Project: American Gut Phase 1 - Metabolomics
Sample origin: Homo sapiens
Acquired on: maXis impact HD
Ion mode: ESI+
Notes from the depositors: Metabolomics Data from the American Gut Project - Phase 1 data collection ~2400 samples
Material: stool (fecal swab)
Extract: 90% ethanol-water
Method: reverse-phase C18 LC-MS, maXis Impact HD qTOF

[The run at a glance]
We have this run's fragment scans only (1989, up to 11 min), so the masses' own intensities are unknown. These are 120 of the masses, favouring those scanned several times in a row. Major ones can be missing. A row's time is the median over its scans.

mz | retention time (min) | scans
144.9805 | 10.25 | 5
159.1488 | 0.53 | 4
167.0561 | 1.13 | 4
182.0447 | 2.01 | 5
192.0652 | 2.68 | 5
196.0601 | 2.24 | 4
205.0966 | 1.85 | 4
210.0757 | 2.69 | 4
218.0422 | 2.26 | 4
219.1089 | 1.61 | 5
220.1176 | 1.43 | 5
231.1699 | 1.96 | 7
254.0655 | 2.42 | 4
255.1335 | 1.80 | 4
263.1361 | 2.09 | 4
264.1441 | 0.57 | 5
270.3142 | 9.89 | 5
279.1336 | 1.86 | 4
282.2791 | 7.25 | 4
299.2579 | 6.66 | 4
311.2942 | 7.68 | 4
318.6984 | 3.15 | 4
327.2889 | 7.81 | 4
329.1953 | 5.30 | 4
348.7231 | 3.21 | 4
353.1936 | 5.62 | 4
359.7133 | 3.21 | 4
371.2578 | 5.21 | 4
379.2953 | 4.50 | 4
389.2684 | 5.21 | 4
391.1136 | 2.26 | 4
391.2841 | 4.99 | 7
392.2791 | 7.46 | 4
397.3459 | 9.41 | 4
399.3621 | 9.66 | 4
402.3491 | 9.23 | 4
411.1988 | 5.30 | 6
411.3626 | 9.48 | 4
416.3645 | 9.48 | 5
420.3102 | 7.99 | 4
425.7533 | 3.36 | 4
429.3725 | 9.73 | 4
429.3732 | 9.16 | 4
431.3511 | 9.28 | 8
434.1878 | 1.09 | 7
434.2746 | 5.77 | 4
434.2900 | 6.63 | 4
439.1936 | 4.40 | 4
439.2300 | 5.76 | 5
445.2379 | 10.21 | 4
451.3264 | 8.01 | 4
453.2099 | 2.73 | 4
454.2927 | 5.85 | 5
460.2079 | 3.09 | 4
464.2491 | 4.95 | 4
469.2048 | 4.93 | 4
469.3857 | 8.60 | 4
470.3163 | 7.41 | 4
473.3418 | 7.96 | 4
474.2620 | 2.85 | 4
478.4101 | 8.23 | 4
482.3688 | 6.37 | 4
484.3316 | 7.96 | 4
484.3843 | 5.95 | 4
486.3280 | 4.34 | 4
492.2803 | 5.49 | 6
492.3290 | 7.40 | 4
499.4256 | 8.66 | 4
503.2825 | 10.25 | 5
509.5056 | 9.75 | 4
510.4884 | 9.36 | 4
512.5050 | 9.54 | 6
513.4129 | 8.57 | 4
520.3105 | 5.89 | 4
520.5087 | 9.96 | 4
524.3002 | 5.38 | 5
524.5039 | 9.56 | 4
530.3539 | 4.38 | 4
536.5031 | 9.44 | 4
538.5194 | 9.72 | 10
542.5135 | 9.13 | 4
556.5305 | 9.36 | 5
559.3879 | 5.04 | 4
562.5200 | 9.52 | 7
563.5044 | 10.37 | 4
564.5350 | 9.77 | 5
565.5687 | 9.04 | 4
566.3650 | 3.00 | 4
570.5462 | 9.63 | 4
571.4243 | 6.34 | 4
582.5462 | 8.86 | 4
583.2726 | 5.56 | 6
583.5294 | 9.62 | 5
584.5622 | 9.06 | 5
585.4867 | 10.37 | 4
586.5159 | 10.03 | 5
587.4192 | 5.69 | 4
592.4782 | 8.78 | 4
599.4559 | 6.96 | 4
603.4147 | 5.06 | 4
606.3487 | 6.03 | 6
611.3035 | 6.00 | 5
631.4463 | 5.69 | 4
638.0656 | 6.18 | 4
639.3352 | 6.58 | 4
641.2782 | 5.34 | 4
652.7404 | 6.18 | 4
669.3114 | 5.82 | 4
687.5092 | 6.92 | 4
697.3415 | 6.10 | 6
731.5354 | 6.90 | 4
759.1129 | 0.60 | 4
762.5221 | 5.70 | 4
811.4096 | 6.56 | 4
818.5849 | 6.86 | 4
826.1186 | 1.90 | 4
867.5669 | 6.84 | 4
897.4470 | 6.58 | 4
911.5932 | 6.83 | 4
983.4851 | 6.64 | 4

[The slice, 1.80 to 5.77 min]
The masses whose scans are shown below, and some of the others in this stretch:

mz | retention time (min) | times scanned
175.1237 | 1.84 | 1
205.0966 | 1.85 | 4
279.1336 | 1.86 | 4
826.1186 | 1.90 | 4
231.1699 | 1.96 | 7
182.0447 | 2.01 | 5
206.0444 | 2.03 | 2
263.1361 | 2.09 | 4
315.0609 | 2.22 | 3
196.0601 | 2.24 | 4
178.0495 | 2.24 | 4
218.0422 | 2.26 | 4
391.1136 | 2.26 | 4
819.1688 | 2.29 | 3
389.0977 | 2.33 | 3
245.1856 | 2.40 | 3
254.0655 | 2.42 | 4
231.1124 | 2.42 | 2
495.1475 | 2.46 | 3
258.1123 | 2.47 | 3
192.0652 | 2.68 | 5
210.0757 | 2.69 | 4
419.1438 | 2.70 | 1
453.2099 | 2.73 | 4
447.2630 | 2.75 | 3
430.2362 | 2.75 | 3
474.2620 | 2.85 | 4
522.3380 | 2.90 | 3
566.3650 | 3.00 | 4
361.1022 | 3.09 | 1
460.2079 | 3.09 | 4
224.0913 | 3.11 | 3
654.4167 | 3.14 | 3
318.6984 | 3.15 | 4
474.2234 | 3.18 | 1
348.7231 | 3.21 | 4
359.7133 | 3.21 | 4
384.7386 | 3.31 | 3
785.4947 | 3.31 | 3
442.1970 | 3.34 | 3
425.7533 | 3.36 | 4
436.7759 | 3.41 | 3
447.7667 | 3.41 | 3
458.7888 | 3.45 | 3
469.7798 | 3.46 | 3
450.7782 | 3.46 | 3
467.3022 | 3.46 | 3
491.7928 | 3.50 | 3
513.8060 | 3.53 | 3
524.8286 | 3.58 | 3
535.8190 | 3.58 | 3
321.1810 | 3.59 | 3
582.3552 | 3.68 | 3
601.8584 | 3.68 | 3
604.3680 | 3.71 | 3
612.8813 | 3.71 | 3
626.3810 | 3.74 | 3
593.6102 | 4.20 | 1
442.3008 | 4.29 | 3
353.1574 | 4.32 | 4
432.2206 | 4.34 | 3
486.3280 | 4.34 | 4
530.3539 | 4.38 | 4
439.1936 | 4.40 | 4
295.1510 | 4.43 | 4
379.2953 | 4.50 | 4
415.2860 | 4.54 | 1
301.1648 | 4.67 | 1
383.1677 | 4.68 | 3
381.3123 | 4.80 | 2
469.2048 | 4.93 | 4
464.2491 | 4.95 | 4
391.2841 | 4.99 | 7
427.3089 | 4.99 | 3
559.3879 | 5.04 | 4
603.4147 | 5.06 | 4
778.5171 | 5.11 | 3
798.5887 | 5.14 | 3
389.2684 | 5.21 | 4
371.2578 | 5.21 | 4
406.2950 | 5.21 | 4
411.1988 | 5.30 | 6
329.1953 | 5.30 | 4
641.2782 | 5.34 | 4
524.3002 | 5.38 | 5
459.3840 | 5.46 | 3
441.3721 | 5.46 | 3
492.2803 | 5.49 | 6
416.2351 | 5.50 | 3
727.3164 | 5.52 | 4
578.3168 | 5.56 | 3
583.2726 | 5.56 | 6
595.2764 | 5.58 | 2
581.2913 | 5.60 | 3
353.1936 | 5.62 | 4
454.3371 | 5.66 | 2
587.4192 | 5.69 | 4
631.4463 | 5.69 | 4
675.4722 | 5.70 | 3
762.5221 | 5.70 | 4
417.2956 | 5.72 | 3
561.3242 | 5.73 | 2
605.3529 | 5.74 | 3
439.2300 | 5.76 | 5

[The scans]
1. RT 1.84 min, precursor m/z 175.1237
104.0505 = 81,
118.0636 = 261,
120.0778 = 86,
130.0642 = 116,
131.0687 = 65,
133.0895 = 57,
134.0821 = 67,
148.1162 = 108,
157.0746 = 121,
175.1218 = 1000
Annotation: Composition C11H15N2+; not identified further. May be an in-source fragment.

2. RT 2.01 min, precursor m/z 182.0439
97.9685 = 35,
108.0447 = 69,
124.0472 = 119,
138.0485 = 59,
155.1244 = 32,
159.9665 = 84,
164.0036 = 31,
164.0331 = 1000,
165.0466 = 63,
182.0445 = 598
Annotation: C8H8NO4+; most likely C8H7NO4 as [M+H]+. No structure assigned. (p = 0.93).
Annotated peaks: 108.0447 C6H6NO+ (C2H2O3 lost) | 164.0331 C8H6NO3+ (H2O lost) | 182.0445 precursor

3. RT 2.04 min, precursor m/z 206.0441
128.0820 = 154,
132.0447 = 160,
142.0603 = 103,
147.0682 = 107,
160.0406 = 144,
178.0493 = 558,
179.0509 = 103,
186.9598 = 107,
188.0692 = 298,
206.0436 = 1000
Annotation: C10H8NO4+; most likely C10H7NO4 as [M+H]+. No structure assigned.

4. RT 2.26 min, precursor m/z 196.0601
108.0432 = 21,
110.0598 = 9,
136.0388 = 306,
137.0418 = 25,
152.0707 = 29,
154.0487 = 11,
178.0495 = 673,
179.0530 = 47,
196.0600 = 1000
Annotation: Composition C9H10NO4+; not identified further. (p = 1.00).
Annotated peaks: 136.0388 C7H6NO2+ (C2H4O2 lost) | 152.0707 C8H10NO2+ (CO2 lost) | 178.0495 C9H8NO3+ (H2O lost) | 196.0600 precursor

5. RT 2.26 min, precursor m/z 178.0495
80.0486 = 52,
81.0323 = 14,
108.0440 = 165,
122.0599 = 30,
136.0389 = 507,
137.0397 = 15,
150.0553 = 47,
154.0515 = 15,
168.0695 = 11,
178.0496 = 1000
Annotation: Composition C9H8NO3+; not identified further. (p = 1.00).
Annotated peaks: 80.0486 C5H6N+ (C4H2O3 lost) | 108.0440 C6H6NO+ (C3H2O2 lost) | 122.0599 C7H8NO+ (C2O2 lost) | 136.0389 C7H6NO2+ (C2H2O lost) | 150.0553 C8H8NO2+ (CO lost) | 178.0496 precursor

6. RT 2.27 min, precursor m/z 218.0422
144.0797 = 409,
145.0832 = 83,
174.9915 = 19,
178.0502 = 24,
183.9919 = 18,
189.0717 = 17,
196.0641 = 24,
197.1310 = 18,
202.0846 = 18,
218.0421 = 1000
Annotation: Composition C9H9NNaO4+; not identified further. Another ion of the same compound would help confirm this.

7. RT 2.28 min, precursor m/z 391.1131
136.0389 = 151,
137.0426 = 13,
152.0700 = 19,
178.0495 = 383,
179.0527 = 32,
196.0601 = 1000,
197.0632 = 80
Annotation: Composition C18H19N2O8+; not identified further. (p = 1.00).
Annotated peaks: 136.0389 C7H6NO2+ | 178.0495 C9H8NO3+ | 196.0601 C9H10NO4+

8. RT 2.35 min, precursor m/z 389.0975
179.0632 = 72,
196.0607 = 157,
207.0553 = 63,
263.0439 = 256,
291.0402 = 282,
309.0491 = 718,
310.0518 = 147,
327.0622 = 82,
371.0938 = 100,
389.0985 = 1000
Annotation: C18H17N2O8+; most likely C18H16N2O8 as [M+H]+. No structure assigned. (p = 0.85).
Annotated peaks: 196.0607 C9H10NO4+ | 207.0553 C13H7N2O+ | 309.0491 C16H9N2O5+ | 389.0985 precursor

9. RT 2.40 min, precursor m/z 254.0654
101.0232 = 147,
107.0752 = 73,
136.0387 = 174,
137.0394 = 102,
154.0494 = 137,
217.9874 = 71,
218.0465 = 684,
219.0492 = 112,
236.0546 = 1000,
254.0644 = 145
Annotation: C11H12NO6+; most likely C11H11NO6 as [M+H]+. No structure assigned. (p = 0.84).
Chance of each structure for C11H11NO6 [M+H]+: 4-(3-carboxypropanoylamino)-2-hydroxybenzoic acid, O=C(O)CCC(=O)Nc1ccc(C(=O)O)c(O)c1: 0.07 | O=C(O)CCC(=O)Nc1c(O)cccc1C(=O)O (in silico): 0.05 | other: 0.88
Annotated peaks: 101.0232 C4H5O3+ | 136.0387 C7H6NO2+ | 154.0494 C7H8NO3+ | 236.0546 C11H10NO5+ (H2O lost) | 254.0644 precursor

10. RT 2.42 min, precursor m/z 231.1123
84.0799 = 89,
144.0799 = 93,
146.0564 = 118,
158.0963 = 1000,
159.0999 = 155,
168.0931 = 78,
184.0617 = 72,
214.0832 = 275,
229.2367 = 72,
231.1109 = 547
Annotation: C13H15N2O2+; most likely C13H14N2O2 as [M+H]+. No structure assigned. (p = 0.91).
Chance of each structure for C13H14N2O2 [M+H]+: Tetrahydroharman-3-carboxylic acid, CC1NC(C(=O)O)Cc2c1[nH]c1ccccc21: 0.43 | other: 0.57
Annotated peaks: 84.0799 C5H10N+ | 144.0799 C10H10N+ (C3H5NO2 lost) | 158.0963 C11H12N+ (C2H3NO2 lost) | 231.1109 precursor

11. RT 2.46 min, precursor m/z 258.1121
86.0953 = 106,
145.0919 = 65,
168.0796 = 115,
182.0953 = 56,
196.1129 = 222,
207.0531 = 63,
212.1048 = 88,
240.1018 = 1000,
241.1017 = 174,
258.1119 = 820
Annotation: Best ion formula, uncertain: C15H16NO3+. This scan alone may not settle the call. (p = 0.79).
Annotated peaks: 168.0796 C12H10N+ (C3H6O3 lost) | 182.0953 C13H12N+ (C2H4O3 lost) | 240.1018 C15H14NO2+ (H2O lost) | 258.1119 precursor

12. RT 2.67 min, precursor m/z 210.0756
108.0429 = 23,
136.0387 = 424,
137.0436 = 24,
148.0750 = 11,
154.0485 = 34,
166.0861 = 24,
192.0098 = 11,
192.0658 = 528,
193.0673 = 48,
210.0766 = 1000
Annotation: Composition C10H12NO4+; not identified further. (p = 1.00). Class: Benzene and substituted derivatives.
Annotated peaks: 136.0387 C7H6NO2+ (C3H6O2 lost) | 154.0485 C7H8NO3+ (C3H4O lost) | 166.0861 C9H12NO2+ (CO2 lost) | 192.0658 C10H10NO3+ (H2O lost) | 210.0766 precursor

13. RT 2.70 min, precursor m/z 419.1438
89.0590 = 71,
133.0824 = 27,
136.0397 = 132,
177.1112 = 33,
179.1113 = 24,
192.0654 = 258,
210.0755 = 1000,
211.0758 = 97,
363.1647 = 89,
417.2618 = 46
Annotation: Tentatively 2-hydroxy-5-(propanoylamino)benzoic acid, CCC(=O)Nc1ccc(O)c(C(=O)O)c1 (C10H11NO4, [2M+H]+). Another ion of the same compound would help confirm this. (p = 0.53).
Annotated peaks: 89.0590 C4H9O2+ | 136.0397 C7H6NO2+ | 192.0654 C10H10NO3+ | 210.0755 C10H12NO4+ | 211.0758 C14H11O2+

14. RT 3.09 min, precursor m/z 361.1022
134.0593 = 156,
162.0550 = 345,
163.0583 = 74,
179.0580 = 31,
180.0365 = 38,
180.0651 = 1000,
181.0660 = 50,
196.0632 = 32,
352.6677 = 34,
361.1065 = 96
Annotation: C17H17N2O7+; most likely C17H16N2O7 as [M+H]+. No structure assigned. (p = 0.85).
Annotated peaks: 134.0593 C8H8NO+ | 162.0550 C9H8NO2+ | 180.0651 C9H10NO3+

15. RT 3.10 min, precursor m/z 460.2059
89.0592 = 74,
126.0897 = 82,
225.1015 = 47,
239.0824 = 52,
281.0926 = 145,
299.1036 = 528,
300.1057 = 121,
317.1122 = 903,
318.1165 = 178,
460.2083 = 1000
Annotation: Best ion formula, uncertain: C23H30N3O7+. (p = 0.73).
Annotated peaks: 89.0592 C4H9O2+ | 225.1015 C14H13N2O+ | 281.0926 C16H13N2O3+ | 317.1122 C16H17N2O5+ | 460.2083 precursor

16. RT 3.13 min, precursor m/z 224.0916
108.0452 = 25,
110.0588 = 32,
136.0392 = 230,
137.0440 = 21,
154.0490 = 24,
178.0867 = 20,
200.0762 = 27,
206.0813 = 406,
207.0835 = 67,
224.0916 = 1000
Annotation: C11H14NO4+; most likely C11H13NO4 as [M+H]+. No structure assigned. This scan alone may not settle the call. (p = 0.88).
Chance of each structure for C11H13NO4 [M+H]+: 5-(butanoylamino)-2-hydroxybenzoic acid, CCCC(=O)Nc1ccc(O)c(C(=O)O)c1: 0.23 | other: 0.77
Annotated peaks: 110.0588 C6H8NO+ | 136.0392 C7H6NO2+ (C4H8O2 lost) | 154.0490 C7H8NO3+ (C4H6O lost) | 206.0813 C11H12NO3+ (H2O lost) | 224.0916 precursor

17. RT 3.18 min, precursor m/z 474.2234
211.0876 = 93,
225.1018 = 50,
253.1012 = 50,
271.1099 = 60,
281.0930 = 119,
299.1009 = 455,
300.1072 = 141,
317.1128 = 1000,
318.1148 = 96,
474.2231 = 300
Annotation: Composition C24H32N3O7+; not identified further. (p = 0.96).
Annotated peaks: 225.1018 C14H13N2O+ | 299.1009 C16H15N2O4+ | 300.1072 C13H18NO7+ | 317.1128 C16H17N2O5+ | 474.2231 precursor

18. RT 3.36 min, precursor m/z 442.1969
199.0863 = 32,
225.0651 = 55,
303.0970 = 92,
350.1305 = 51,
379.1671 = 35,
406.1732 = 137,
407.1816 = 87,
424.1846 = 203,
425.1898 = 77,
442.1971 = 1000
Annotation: Best ion formula, uncertain: C23H28N3O6+. (p = 0.82).
Annotated peaks: 199.0863 C12H11N2O+ | 225.0651 C13H9N2O2+ | 303.0970 C15H15N2O5+ | 406.1732 C23H24N3O4+ (2 H2O lost) | 407.1816 C23H25N3O4+• | 424.1846 C23H26N3O5+ (H2O lost) | 442.1971 precursor

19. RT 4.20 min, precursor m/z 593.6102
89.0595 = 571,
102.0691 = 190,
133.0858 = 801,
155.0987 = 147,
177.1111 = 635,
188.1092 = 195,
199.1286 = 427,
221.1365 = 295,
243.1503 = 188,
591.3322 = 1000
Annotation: Low-mass fragments fit 133.0858 C6H13O3+, 89.0595 C4H9O2+. Possible markers: 133.0858 (polyethylene glycol unit), 89.0595 (polyethylene glycol unit).

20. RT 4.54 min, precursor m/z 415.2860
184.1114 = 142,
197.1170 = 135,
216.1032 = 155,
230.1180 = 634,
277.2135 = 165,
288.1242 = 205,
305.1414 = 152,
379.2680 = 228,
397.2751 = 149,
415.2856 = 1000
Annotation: Losses from the precursor: H2O to 397.2751.

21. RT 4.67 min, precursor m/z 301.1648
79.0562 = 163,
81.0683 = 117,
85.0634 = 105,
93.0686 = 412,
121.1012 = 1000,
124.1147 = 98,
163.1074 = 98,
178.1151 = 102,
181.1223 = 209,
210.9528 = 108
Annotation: Composition C15H25O6+; not identified further. (p = 0.90).
Annotated peaks: 93.0686 C7H9+ | 121.1012 C9H13+ | 181.1223 C11H17O2+

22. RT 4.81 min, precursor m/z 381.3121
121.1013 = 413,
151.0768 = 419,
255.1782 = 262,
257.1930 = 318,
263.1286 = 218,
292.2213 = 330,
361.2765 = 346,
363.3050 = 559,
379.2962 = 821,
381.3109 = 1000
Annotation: Low-mass fragments fit 121.1013 C9H13+.

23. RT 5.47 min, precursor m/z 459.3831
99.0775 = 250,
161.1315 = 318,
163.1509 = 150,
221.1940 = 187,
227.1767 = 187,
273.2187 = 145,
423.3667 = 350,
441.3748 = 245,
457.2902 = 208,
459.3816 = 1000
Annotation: Composition C30H51O3+; not identified further.

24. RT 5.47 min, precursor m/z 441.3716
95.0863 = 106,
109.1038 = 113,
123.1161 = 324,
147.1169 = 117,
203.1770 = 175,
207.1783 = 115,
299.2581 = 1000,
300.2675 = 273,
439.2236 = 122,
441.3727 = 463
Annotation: Best ion formula, uncertain: C30H49O2+. Much of the strong signal is not assigned to this ion.

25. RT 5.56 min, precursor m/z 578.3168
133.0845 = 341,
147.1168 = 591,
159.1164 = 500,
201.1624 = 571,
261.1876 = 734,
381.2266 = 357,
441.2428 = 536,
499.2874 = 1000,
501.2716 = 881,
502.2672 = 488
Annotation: Best ion formula, uncertain: C27H48NO12+. This scan alone may not settle the call.

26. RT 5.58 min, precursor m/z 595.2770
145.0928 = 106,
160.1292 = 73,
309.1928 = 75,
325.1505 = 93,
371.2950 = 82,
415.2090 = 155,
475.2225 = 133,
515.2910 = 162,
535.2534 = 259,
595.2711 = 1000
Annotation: Best ion formula, uncertain: C30H43O12+. This scan alone may not settle the call.

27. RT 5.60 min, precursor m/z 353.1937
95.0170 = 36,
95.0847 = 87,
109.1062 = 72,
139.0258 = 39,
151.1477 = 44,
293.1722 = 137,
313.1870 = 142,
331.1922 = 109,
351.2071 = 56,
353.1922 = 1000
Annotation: Best ion formula, uncertain: C17H30NaO6+. This scan alone may not settle the call.

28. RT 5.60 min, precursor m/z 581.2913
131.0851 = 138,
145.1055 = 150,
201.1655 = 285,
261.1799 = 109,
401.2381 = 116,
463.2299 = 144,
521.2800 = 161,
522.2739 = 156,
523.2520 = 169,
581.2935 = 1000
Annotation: Best ion formula, uncertain: C28H46NaO11+. This scan alone may not settle the call.

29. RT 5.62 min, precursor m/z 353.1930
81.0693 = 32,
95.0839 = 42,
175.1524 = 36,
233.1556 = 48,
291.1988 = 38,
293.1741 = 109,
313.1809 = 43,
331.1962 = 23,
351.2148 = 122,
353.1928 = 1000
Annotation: Composition C17H30NaO6+; not identified further. This scan alone may not settle the call.

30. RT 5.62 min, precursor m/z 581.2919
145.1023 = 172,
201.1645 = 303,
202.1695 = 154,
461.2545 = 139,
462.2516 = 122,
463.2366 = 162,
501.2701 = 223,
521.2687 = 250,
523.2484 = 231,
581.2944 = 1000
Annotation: Best ion formula, uncertain: C28H46NaO11+. This scan alone may not settle the call.

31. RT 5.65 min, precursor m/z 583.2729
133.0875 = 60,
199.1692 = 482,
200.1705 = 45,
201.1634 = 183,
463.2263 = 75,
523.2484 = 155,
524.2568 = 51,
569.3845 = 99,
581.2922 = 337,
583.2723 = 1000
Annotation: Best ion formula, uncertain: C27H44NaO12+. (p = 0.58).
Annotated peaks: 199.1692 C12H23O2+ | 201.1634 C15H21+ | 463.2263 C23H36NaO8+ | 523.2484 C25H40NaO10+ (C2H4O2 lost) | 583.2723 precursor

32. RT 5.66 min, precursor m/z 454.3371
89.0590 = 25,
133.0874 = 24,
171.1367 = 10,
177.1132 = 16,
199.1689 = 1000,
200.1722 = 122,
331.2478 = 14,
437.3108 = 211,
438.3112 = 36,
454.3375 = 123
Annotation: Likely CCCCCCCCCC(=O)OCCOCCOCCOCCOCCOCCO (C22H44O8, [M+NH4]+). (p = 0.77).
Chance of each structure for C22H44O8 [M+NH4]+: CCCCCCCCCC(=O)OCCOCCOCCOCCOCCOCCO: 0.77 | other: 0.23
Annotated peaks: 199.1689 C12H23O2+ (piece *CCOC(=O)CCCCCCCCC) | 437.3108 C22H45O8+ (NH3 lost) | 454.3375 precursor

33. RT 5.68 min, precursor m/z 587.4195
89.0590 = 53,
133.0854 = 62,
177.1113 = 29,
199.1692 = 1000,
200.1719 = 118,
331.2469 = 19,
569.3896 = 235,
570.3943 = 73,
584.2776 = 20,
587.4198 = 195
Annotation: Tentative formulas, best first: C30H59N4O5S+ 0.11. Low-mass fragments fit 89.0590 C4H9O2+.

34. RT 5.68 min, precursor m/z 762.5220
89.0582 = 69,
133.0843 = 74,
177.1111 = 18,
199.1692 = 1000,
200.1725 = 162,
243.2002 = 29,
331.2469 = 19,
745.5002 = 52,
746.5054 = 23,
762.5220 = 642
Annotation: Tentatively CCCCCCCCCC(=O)OCCOCCOCCOCCOCCOCCOCCOCCOCCOCCOCCOCCOCCO (C36H72O15, [M+NH4]+). Another ion of the same compound would help confirm this. (p = 0.57).
Annotated peaks: 199.1692 C12H23O2+ | 762.5220 precursor

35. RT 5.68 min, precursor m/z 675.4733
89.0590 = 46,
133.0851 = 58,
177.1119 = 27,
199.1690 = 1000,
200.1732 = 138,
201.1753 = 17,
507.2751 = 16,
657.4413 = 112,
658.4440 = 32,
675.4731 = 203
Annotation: Best ion formula, uncertain: C32H68NO13+. What was isolated is the M+1 isotope of that ion. (p = 0.68)

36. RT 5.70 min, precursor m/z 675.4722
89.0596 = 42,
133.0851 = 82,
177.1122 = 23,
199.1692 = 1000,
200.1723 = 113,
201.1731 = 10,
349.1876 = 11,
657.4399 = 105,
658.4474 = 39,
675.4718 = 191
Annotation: Tentatively CCCCCCCCCC(=O)OCCOCCOCCOCCOCCOCCOCCOCCOCCOCCOCCO (C32H64O13, [M+NH4]+). What was isolated is the M+1 isotope of that ion. (p = 0.56)

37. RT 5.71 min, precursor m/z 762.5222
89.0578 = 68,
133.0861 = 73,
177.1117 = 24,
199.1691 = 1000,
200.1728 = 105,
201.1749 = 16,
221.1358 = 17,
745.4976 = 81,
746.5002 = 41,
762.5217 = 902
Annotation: Tentatively CCCCCCCCCC(=O)OCCOCCOCCOCCOCCOCCOCCOCCOCCOCCOCCOCCOCCO (C36H72O15, [M+NH4]+). Another ion of the same compound would help confirm this. (p = 0.54).
Annotated peaks: 133.0861 C6H13O3+ | 199.1691 C12H23O2+ | 762.5217 precursor

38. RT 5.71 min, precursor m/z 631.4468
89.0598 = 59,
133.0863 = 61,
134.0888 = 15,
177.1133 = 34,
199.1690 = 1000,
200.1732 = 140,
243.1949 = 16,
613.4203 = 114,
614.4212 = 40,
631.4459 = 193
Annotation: Low-mass fragments fit 133.0863 C6H13O3+, 89.0598 C4H9O2+.

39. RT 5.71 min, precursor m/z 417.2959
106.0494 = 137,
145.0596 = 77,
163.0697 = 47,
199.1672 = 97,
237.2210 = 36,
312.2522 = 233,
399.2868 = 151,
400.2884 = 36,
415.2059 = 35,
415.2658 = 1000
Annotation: Best ion formula, uncertain: C21H41N2O6+. This scan alone may not settle the call. Much of the strong signal is not assigned to this ion.

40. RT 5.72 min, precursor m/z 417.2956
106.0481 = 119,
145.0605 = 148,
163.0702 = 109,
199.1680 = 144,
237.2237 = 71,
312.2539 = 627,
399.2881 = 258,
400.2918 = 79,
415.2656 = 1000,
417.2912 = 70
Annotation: C21H41N2O6+; most likely C21H40N2O6 as [M+H]+. No structure assigned.

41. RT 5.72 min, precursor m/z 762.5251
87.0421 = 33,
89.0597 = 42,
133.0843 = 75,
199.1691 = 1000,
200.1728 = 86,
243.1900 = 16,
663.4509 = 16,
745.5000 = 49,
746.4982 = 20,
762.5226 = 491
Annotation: Likely CCCCCCCCCC(=O)OCCOCCOCCOCCOCCOCCOCCOCCOCCOCCOCCOCCOCCO (C36H72O15, [M+NH4]+). (p = 0.73).
Chance of each structure for C36H72O15 [M+NH4]+: CCCCCCCCCC(=O)OCCOCCOCCOCCOCCOCCOCCOCCOCCOCCOCCOCCOCCO: 0.73 | other: 0.27
Annotated peaks: 89.0597 C4H9O2+ (piece *CCOCCO) | 199.1691 C12H23O2+ (piece *CCOC(=O)CCCCCCCCC) | 762.5226 precursor

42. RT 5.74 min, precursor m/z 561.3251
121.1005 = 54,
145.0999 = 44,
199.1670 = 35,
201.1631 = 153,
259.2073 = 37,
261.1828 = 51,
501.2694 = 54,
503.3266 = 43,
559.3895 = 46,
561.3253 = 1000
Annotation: Composition C26H50NaO11+; not identified further. This scan alone may not settle the call.

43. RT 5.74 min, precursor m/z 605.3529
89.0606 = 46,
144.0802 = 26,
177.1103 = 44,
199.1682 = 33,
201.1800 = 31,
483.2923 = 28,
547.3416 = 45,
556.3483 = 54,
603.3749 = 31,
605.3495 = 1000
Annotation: Best ion formula, uncertain: C28H54NaO12+. This scan alone may not settle the call.

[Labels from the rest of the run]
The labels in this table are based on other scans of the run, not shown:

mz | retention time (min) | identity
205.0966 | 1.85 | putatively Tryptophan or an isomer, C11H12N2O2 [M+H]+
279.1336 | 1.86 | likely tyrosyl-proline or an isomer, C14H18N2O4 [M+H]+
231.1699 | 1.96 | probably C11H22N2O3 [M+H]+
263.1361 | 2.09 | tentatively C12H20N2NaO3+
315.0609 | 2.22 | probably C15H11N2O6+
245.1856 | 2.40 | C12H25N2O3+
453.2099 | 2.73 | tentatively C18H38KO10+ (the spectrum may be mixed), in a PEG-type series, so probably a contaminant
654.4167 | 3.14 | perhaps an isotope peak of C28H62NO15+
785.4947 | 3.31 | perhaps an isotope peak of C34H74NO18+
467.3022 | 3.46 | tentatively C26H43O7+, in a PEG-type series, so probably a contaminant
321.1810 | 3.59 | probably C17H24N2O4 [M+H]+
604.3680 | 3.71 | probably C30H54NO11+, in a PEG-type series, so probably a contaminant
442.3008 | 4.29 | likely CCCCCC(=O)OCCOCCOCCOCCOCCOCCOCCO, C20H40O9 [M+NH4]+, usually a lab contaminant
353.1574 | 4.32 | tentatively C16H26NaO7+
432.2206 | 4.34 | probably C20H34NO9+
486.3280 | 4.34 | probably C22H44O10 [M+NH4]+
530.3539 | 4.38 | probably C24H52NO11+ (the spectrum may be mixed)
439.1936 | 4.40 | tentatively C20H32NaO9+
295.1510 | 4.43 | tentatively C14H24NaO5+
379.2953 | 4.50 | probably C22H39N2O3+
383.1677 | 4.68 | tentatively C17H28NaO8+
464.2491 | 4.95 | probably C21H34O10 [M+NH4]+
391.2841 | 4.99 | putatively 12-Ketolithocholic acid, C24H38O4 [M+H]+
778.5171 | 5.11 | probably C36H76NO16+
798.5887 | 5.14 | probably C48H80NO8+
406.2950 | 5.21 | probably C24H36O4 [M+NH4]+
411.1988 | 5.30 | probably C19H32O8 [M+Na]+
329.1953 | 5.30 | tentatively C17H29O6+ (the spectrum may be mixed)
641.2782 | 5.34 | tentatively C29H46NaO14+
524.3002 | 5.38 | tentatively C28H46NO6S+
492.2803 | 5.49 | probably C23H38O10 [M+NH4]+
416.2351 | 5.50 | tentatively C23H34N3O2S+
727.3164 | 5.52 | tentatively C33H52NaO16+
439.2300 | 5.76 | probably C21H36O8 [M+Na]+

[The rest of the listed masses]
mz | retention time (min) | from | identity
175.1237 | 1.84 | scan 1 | probably C11H15N2+
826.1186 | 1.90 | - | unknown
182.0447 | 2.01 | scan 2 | probably C8H7NO4 [M+H]+
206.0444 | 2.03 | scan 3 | probably C10H7NO4 [M+H]+
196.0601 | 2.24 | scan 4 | C9H10NO4+
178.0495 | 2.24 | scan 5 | C9H8NO3+
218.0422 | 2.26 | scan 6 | probably C9H9NNaO4+
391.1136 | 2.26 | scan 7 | C18H19N2O8+
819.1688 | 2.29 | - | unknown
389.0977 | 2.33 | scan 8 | probably C18H16N2O8 [M+H]+
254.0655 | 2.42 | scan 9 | probably C11H11NO6 [M+H]+
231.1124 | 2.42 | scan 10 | probably C13H14N2O2 [M+H]+
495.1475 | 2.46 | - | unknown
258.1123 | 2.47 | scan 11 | tentatively C15H16NO3+
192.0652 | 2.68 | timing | probably [M+H-H2O]+ of the molecule that gives 419.1438 (tentatively 2-hydroxy-5-(propanoylamino)benzoic acid)
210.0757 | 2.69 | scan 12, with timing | probably [M+H]+ of the molecule that gives 419.1438 (tentatively 2-hydroxy-5-(propanoylamino)benzoic acid)
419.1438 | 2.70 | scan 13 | tentatively 2-hydroxy-5-(propanoylamino)benzoic acid, C10H11NO4 [2M+H]+
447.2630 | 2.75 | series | likely a PEG-type polymer or detergent, in a series with steps of C2H4O
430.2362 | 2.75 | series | likely a PEG-type polymer or detergent, in a series with steps of C2H4O
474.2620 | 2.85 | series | likely a PEG-type polymer or detergent, in a series with steps of C2H4O
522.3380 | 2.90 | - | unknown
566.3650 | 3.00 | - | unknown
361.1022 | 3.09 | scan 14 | probably C17H16N2O7 [M+H]+
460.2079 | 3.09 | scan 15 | tentatively C23H30N3O7+
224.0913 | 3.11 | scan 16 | probably C11H13NO4 [M+H]+
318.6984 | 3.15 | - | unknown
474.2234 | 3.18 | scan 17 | C24H32N3O7+
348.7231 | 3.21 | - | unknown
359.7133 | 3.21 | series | likely a PEG-type polymer or detergent, in a series with steps of C2H4O
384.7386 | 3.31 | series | likely a PEG-type polymer or detergent, in a series with steps of C2H4O
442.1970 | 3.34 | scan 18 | tentatively C23H28N3O6+
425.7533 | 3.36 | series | likely a PEG-type polymer or detergent, in a series with steps of C2H4O
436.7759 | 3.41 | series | likely a PEG-type polymer or detergent, in a series with steps of C2H4O
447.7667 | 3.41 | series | likely a PEG-type polymer or detergent, in a series with steps of C2H4O
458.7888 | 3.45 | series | likely a PEG-type polymer or detergent, in a series with steps of C2H4O
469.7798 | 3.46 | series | likely a PEG-type polymer or detergent, in a series with steps of C2H4O
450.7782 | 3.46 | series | likely a PEG-type polymer or detergent, in a series with steps of C2H4O
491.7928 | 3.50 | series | likely a PEG-type polymer or detergent, in a series with steps of C2H4O
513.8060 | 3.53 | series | likely a PEG-type polymer or detergent, in a series with steps of C2H4O
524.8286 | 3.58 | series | likely a PEG-type polymer or detergent, in a series with steps of C2H4O
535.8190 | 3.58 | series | likely a PEG-type polymer or detergent, in a series with steps of C2H4O
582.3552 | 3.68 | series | likely a PEG-type polymer or detergent, in a series with steps of C2H4O
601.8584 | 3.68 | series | likely a PEG-type polymer or detergent, in a series with steps of C2H4O
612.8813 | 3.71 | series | likely a PEG-type polymer or detergent, in a series with steps of C2H4O
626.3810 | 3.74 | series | likely a PEG-type polymer or detergent, in a series with steps of C2H4O
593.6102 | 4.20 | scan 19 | unknown
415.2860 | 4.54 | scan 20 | unknown
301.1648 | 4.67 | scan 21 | C15H25O6+
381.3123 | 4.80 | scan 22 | unknown
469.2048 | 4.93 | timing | probably [M+Na]+ of the molecule that gives 464.2491 (C21H34O10)
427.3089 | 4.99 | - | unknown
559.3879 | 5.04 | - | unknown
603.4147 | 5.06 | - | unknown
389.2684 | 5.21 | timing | probably [M+H]+ of the molecule that gives 406.2950 (C24H36O4)
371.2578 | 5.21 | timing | probably [M+H-H2O]+ of the molecule that gives 406.2950 (C24H36O4)
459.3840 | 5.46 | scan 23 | probably C30H51O3+
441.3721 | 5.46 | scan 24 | tentatively C30H49O2+ (the spectrum may be mixed)
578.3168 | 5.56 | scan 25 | tentatively C27H48NO12+
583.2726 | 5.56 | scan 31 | tentatively C27H44NaO12+
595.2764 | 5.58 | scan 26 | tentatively C30H43O12+
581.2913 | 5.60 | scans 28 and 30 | tentatively C28H46NaO11+
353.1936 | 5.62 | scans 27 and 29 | tentatively C17H30NaO6+
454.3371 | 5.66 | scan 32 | likely CCCCCCCCCC(=O)OCCOCCOCCOCCOCCOCCO, C22H44O8 [M+NH4]+, usually a lab contaminant
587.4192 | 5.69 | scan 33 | unknown
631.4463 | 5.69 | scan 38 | unknown
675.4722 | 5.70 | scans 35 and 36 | perhaps an isotope peak of C32H68NO13+
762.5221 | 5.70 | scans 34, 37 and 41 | likely CCCCCCCCCC(=O)OCCOCCOCCOCCOCCOCCOCCOCCOCCOCCOCCOCCOCCO, C36H72O15 [M+NH4]+, usually a lab contaminant
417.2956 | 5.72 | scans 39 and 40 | probably C21H40N2O6 [M+H]+
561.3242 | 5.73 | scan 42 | probably C26H50NaO11+
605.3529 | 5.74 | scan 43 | tentatively C28H54NaO12+

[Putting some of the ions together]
- At 2.70 min, 3 masses probably come from one molecule, tentatively 2-hydroxy-5-(propanoylamino)benzoic acid (C10H11NO4): 419.1438 [2M+H]+, 210.0757 [M+H]+ and 192.0652 [M+H-H2O]+.
- At 4.95 min, 2 masses probably come from one molecule, C21H34O10: 464.2491 [M+NH4]+ and 469.2048 [M+Na]+.
- At 5.21 min, 3 masses probably come from one molecule, C24H36O4: 406.2950 [M+NH4]+, 389.2684 [M+H]+ and 371.2578 [M+H-H2O]+.